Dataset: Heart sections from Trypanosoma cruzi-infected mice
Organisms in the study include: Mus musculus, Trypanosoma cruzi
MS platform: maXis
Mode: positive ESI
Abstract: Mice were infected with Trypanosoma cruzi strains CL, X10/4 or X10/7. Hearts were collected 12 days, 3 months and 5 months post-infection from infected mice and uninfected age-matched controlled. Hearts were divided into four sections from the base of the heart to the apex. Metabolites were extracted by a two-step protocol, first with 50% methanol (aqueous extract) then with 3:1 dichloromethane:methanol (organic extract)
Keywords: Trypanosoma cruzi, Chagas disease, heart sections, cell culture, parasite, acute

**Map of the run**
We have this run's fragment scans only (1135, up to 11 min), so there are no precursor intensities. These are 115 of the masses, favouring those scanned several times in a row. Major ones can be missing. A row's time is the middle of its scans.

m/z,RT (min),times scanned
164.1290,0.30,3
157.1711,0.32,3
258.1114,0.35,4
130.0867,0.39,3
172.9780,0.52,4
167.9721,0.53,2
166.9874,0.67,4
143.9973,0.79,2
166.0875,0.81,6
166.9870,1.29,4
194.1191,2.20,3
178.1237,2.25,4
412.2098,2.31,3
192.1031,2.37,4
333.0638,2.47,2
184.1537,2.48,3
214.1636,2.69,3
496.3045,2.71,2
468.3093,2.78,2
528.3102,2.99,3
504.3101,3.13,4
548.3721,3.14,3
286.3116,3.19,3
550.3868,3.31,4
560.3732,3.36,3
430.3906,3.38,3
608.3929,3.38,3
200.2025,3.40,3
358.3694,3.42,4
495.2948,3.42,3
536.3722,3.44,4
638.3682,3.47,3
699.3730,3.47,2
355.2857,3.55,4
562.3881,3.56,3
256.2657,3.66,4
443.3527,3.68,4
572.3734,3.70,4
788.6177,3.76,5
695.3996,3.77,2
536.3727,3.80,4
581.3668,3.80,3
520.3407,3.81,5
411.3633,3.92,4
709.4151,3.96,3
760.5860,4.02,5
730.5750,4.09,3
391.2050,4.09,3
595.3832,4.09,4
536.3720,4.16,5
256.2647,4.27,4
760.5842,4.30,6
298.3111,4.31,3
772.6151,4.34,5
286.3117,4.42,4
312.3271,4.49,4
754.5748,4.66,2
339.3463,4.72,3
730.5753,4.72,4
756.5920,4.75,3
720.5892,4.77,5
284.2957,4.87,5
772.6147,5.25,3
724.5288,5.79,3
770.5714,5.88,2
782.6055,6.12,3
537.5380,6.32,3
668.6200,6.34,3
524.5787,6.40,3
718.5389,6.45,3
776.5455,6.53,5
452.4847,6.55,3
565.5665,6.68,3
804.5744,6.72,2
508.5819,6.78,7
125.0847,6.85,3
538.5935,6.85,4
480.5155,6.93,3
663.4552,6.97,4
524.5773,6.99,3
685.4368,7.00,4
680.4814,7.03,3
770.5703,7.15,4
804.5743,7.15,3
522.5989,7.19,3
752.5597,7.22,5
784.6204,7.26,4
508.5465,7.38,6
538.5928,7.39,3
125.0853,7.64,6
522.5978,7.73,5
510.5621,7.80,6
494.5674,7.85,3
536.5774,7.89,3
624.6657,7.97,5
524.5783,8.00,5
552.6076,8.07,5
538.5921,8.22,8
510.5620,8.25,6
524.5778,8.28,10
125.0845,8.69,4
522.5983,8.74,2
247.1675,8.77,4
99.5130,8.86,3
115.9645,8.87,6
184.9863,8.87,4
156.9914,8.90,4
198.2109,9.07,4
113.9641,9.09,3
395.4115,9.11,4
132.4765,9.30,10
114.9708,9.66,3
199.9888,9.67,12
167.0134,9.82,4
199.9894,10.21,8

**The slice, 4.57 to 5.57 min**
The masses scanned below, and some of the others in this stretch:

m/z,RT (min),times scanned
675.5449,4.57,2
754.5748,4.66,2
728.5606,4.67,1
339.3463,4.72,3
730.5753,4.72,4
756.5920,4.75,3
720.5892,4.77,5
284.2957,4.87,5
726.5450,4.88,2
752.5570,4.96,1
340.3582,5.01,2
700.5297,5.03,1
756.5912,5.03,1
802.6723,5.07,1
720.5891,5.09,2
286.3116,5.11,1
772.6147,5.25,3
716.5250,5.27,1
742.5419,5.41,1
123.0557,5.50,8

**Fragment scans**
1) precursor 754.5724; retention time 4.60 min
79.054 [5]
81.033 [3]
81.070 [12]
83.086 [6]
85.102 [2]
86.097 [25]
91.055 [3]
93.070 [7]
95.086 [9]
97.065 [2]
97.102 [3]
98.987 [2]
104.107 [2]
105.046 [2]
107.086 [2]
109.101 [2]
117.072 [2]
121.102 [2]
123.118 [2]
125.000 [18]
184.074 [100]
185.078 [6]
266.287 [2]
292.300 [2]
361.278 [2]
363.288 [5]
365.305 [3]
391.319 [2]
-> Ion formula C43H81NO7P+; adduct and structure open. Likely class: Glycerophospholipids.
Assigned peaks: m/z 363.288 C23H39O3+; m/z 95.086 C7H11+; m/z 93.070 C7H9+; m/z 86.097 C5H12N+; m/z 83.086 C6H11+; m/z 81.070 C6H9+; m/z 79.054 C6H7+

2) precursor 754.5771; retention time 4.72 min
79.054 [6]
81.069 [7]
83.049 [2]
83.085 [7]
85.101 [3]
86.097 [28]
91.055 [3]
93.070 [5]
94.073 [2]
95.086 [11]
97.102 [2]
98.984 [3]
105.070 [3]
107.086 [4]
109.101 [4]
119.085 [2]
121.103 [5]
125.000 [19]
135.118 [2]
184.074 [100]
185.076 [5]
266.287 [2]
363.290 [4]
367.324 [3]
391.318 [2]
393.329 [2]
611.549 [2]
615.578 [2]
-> Ion formula C43H81NO7P+; adduct and structure open. Likely class: Glycerophospholipids.
Assigned peaks: m/z 121.103 C9H13+; m/z 95.086 C7H11+; m/z 93.070 C7H9+; m/z 86.097 C5H12N+; m/z 83.085 C6H11+; m/z 81.069 C6H9+; m/z 79.054 C6H7+

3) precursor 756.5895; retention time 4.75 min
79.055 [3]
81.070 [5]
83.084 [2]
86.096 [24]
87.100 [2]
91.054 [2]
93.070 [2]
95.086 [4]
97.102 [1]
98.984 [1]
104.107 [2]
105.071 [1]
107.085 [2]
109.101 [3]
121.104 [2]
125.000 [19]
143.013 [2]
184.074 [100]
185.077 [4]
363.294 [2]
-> Ion formula C43H83NO7P+; adduct and structure open. Likely class: Glycerophospholipids.
Assigned peaks: m/z 86.096 C5H12N+; m/z 81.070 C6H9+

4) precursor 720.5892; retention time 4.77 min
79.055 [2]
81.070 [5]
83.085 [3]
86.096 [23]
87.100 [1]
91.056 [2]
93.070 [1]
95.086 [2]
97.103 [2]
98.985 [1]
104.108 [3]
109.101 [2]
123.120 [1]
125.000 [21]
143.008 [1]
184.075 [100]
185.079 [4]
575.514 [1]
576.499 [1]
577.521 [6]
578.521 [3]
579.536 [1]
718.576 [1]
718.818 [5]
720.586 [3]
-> ether phosphatidylcholine; PC O-32:0; C40H82NO7P; [M+H]+.
Assigned peaks: m/z 720.586 precursor; m/z 577.521 C37H69O4+; m/z 86.096 C5H12N+; m/z 81.070 C6H9+

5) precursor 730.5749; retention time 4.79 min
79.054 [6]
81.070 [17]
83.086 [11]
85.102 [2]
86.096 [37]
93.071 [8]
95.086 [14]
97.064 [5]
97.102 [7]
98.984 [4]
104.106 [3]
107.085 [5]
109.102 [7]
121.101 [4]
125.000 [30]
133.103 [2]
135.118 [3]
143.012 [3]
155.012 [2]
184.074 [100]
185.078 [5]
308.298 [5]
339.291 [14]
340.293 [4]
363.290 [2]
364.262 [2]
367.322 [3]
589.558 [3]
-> Ion formula C41H81NO7P+; adduct and structure open. Likely class: Glycerophospholipids.
Assigned peaks: m/z 339.291 C21H39O3+; m/z 308.298 C20H38NO+; m/z 109.102 C8H13+; m/z 107.085 C8H11+; m/z 98.984 H4O4P+; m/z 97.102 C7H13+; m/z 97.064 C6H9O+; m/z 95.086 C7H11+; m/z 93.071 C7H9+; m/z 86.096 C5H12N+; m/z 83.086 C6H11+; m/z 81.070 C6H9+; m/z 79.054 C6H7+

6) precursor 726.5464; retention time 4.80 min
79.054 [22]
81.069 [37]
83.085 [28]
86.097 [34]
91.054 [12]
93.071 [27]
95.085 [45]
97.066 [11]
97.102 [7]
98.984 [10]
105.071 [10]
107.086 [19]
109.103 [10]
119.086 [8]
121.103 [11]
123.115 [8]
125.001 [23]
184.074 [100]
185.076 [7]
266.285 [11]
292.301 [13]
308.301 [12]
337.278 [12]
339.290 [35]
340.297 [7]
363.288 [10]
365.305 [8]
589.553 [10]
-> Precursor ion composition C41H77NO7P+; no structure assigned.
Assigned peaks: m/z 365.305 C23H41O3+; m/z 363.288 C23H39O3+; m/z 339.290 C21H39O3+; m/z 292.301 C20H38N+; m/z 266.285 C18H36N+; m/z 121.103 C9H13+; m/z 119.086 C9H11+; m/z 109.103 C8H13+; m/z 107.086 C8H11+; m/z 105.071 C8H9+; m/z 98.984 H4O4P+; m/z 97.102 C7H13+; m/z 97.066 C6H9O+; m/z 95.085 C7H11+; m/z 93.071 C7H9+; m/z 91.054 C7H7+; m/z 86.097 C5H12N+; m/z 83.085 C6H11+; m/z 81.069 C6H9+; m/z 79.054 C6H7+

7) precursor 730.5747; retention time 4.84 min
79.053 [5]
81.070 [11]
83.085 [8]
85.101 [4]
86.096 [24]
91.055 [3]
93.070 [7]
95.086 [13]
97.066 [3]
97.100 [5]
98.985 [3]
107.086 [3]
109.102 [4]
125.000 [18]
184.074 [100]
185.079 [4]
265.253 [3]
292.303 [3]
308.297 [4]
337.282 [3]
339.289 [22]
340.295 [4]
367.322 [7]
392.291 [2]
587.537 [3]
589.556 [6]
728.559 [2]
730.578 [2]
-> Ion formula C41H81NO7P+; adduct and structure open. Likely class: Glycerophospholipids.
Assigned peaks: m/z 730.578 precursor; m/z 589.556 C39H73O3+ (loss of C2H8NO4P); m/z 367.322 C23H43O3+; m/z 339.289 C21H39O3+; m/z 308.297 C20H38NO+; m/z 109.102 C8H13+; m/z 97.100 C7H13+; m/z 95.086 C7H11+; m/z 93.070 C7H9+; m/z 86.096 C5H12N+; m/z 83.085 C6H11+; m/z 81.070 C6H9+; m/z 79.053 C6H7+

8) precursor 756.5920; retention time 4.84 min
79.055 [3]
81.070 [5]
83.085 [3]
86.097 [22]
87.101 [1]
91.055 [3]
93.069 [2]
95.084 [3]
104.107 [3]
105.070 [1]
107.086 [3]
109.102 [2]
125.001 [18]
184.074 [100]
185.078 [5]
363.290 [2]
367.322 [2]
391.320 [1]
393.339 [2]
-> Ion formula C43H83NO7P+; adduct and structure open. Likely class: Glycerophospholipids.
Assigned peaks: m/z 86.097 C5H12N+; m/z 81.070 C6H9+

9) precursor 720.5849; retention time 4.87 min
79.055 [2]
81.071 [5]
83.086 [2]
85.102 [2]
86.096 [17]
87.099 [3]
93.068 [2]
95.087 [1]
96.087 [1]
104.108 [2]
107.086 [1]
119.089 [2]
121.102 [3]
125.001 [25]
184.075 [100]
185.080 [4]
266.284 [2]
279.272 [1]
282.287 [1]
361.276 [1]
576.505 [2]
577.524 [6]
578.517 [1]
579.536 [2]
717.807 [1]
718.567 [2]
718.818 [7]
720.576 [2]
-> Ion formula C40H83NO7P+; adduct and structure open. Likely class: Glycerophospholipids.
Assigned peaks: m/z 577.524 C37H69O4+; m/z 86.096 C5H12N+; m/z 81.071 C6H9+

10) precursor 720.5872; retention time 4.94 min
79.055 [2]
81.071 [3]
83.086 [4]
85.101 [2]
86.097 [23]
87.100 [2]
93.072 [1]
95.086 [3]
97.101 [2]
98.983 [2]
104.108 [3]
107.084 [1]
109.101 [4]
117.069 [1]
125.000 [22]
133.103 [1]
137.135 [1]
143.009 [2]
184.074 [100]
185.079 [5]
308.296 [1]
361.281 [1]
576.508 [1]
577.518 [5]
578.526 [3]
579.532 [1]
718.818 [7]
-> [M+H]+ of PC O-32:0, C40H82NO7P (rule-based lipid annotation).
Assigned peaks: m/z 109.101 C8H13+; m/z 86.097 C5H12N+; m/z 83.086 C6H11+

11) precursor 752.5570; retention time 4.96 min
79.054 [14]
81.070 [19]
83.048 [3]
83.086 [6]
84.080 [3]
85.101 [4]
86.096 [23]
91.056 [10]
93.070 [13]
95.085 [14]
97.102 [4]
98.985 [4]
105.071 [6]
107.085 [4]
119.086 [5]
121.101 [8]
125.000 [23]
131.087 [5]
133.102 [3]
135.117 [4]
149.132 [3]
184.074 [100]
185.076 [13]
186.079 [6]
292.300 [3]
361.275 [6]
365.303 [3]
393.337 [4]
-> Formula only (level 4): ion C43H79NO7P+; adduct uncertain.
Assigned peaks: m/z 393.337 C25H45O3+; m/z 361.275 C23H37O3+; m/z 131.087 C10H11+; m/z 121.101 C9H13+; m/z 119.086 C9H11+; m/z 107.085 C8H11+; m/z 105.071 C8H9+; m/z 95.085 C7H11+; m/z 93.070 C7H9+; m/z 91.056 C7H7+; m/z 86.096 C5H12N+; m/z 85.101 C6H13+; m/z 83.086 C6H11+; m/z 81.070 C6H9+; m/z 79.054 C6H7+

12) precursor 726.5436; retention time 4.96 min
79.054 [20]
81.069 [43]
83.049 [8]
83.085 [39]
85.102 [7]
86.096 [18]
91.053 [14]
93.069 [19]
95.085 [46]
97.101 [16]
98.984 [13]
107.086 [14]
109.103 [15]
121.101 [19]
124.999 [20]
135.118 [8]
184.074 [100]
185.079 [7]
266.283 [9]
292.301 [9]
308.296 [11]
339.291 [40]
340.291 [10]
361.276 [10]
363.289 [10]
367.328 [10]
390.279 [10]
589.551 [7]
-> Ion formula probably C41H77NO7P+. This ion alone may not settle the call.
Assigned peaks: m/z 363.289 C23H39O3+; m/z 361.276 C23H37O3+; m/z 339.291 C21H39O3+; m/z 308.296 C20H38NO+; m/z 292.301 C20H38N+; m/z 266.283 C18H36N+; m/z 135.118 C10H15+; m/z 121.101 C9H13+; m/z 109.103 C8H13+; m/z 107.086 C8H11+; m/z 98.984 H4O4P+; m/z 97.101 C7H13+; m/z 95.085 C7H11+; m/z 93.069 C7H9+; m/z 91.053 C7H7+; m/z 86.096 C5H12N+; m/z 85.102 C6H13+; m/z 83.085 C6H11+; m/z 83.049 C5H7O+; m/z 81.069 C6H9+; m/z 79.054 C6H7+

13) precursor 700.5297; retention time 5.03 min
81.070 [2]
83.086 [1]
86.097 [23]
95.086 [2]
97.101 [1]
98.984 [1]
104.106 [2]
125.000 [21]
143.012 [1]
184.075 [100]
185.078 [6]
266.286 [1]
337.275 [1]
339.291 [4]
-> Ion formula probably C39H75NO7P+.
Assigned peaks: m/z 86.097 C5H12N+

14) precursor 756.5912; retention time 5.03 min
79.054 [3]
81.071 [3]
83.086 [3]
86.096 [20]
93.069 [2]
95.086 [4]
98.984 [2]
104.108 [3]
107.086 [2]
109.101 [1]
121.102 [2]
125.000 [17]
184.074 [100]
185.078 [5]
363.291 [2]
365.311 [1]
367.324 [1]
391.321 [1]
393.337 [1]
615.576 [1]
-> Ion formula C43H83NO7P+; adduct and structure open. Likely class: Glycerophospholipids.
Assigned peaks: m/z 95.086 C7H11+; m/z 86.096 C5H12N+

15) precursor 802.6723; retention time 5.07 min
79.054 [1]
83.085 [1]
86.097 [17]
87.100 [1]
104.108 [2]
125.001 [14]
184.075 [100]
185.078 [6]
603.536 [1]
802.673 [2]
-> ether phosphatidylcholine; PC O-38:1; C46H92NO7P; [M+H]+.
Assigned peaks: m/z 802.673 precursor; m/z 86.097 C5H12N+

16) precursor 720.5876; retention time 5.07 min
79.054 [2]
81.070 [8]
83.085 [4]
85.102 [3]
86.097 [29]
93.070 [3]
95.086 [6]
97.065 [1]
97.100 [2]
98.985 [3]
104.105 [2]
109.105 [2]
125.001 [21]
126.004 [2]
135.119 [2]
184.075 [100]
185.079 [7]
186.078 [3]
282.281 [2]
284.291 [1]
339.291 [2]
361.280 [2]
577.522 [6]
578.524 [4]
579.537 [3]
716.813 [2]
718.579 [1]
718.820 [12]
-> ether phosphatidylcholine; PC O-32:0; C40H82NO7P; [M+H]+.
Assigned peaks: m/z 577.522 C37H69O4+; m/z 95.086 C7H11+; m/z 86.097 C5H12N+; m/z 81.070 C6H9+

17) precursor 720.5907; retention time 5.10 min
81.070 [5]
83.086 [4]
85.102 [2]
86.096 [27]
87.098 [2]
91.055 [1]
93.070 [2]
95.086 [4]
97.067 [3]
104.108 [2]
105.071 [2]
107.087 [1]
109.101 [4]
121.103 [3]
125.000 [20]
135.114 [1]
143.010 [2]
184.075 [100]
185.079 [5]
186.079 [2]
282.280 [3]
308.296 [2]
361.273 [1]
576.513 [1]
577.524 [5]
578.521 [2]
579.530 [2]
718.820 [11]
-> Level 3: PC O-32:0 | C40H82NO7P | [M+H]+.
Assigned peaks: m/z 577.524 C37H69O4+; m/z 95.086 C7H11+; m/z 86.096 C5H12N+; m/z 81.070 C6H9+

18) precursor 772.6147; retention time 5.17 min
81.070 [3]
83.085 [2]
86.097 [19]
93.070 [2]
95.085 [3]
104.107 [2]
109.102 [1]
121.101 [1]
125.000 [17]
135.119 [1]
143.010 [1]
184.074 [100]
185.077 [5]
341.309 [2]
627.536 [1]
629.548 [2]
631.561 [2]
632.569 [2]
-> [M+H]+ of PC O-36:2, C44H86NO7P.
Assigned peaks: m/z 86.097 C5H12N+

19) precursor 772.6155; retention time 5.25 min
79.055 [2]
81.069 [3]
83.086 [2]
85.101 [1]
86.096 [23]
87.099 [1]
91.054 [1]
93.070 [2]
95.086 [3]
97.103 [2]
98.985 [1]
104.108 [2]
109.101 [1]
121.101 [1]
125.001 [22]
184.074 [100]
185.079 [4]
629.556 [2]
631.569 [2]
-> [M+H]+ of PC O-36:2, C44H86NO7P.
Assigned peaks: m/z 86.096 C5H12N+

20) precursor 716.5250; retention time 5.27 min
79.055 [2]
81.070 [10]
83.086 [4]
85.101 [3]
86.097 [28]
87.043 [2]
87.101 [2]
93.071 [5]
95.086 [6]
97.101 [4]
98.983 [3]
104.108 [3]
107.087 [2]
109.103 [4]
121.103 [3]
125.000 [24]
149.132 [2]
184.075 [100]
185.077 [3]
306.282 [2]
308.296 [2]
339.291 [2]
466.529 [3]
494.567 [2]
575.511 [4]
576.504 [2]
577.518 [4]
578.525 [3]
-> Ion formula C39H75NO8P+; adduct and structure open. Likely class: Glycerophospholipids.
Assigned peaks: m/z 109.103 C8H13+; m/z 95.086 C7H11+; m/z 93.071 C7H9+; m/z 86.097 C5H12N+; m/z 83.086 C6H11+; m/z 81.070 C6H9+

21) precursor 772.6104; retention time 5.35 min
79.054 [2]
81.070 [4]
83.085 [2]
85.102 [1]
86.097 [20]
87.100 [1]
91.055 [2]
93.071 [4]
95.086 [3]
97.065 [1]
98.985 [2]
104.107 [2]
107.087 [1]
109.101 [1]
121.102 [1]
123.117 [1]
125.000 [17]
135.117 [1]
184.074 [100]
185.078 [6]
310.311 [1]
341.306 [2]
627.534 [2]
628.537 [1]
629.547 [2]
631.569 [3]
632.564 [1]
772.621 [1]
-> [M+H]+ of PC O-36:2, C44H86NO7P.
Assigned peaks: m/z 772.621 precursor; m/z 86.097 C5H12N+; m/z 81.070 C6H9+

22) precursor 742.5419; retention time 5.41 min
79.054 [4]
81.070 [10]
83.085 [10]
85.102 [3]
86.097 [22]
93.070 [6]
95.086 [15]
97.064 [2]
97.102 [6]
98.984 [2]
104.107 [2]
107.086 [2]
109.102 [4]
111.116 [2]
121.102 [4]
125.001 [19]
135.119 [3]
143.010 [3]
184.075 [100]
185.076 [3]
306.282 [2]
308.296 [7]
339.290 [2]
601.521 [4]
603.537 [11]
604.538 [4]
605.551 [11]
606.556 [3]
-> Ion formula C41H77NO8P+; adduct and structure open. Likely class: Glycerophospholipids.
Assigned peaks: m/z 605.551 C39H73O4+ (loss of C2H4NO4P); m/z 603.537 C39H71O4+ (loss of C2H6NO4P); m/z 601.521 C39H69O4+ (loss of C2H8NO4P); m/z 308.296 C20H38NO+; m/z 97.102 C7H13+; m/z 95.086 C7H11+; m/z 93.070 C7H9+; m/z 86.097 C5H12N+; m/z 83.085 C6H11+; m/z 81.070 C6H9+; m/z 79.054 C6H7+

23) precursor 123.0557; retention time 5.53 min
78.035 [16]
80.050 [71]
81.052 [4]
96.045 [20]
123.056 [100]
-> C6H6N2O, seen as [M+H]+; assigned to Nicotinamide, NC(=O)c1cccnc1. Likely class: Pyridines and derivatives.
Assigned peaks: m/z 123.056 precursor; m/z 96.045 C5H6NO+ (loss of HCN); m/z 80.050 C5H6N+ (loss of HNCO); m/z 78.035 C5H4N+ (loss of CH3NO)
Chance of each structure for C6H6N2O [M+H]+: Nicotinamide, NC(=O)c1cccnc1: 0.91; none of these: 0.09

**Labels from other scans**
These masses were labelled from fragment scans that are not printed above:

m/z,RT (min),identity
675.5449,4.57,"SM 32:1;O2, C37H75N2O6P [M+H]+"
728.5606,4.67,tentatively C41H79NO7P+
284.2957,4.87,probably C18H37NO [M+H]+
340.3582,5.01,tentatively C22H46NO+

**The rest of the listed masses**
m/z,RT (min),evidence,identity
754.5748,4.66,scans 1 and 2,C43H81NO7P+
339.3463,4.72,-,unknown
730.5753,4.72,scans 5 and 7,C41H81NO7P+
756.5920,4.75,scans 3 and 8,C43H83NO7P+
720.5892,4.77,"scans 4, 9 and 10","PC O-32:0, C40H82NO7P [M+H]+"
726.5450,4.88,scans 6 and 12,C41H77NO7P+
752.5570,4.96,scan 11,C43H79NO7P+
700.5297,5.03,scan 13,tentatively C39H75NO7P+
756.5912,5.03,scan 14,C43H83NO7P+
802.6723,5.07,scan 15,"PC O-38:1, C46H92NO7P [M+H]+"
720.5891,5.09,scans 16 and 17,"PC O-32:0, C40H82NO7P [M+H]+"
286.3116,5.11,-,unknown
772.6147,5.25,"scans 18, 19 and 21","PC O-36:2, C44H86NO7P [M+H]+"
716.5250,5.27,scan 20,C39H75NO8P+
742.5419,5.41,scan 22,C41H77NO8P+
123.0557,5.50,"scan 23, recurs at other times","Nicotinamide, C6H6N2O [M+H]+ (perhaps background, or a peak's tail)"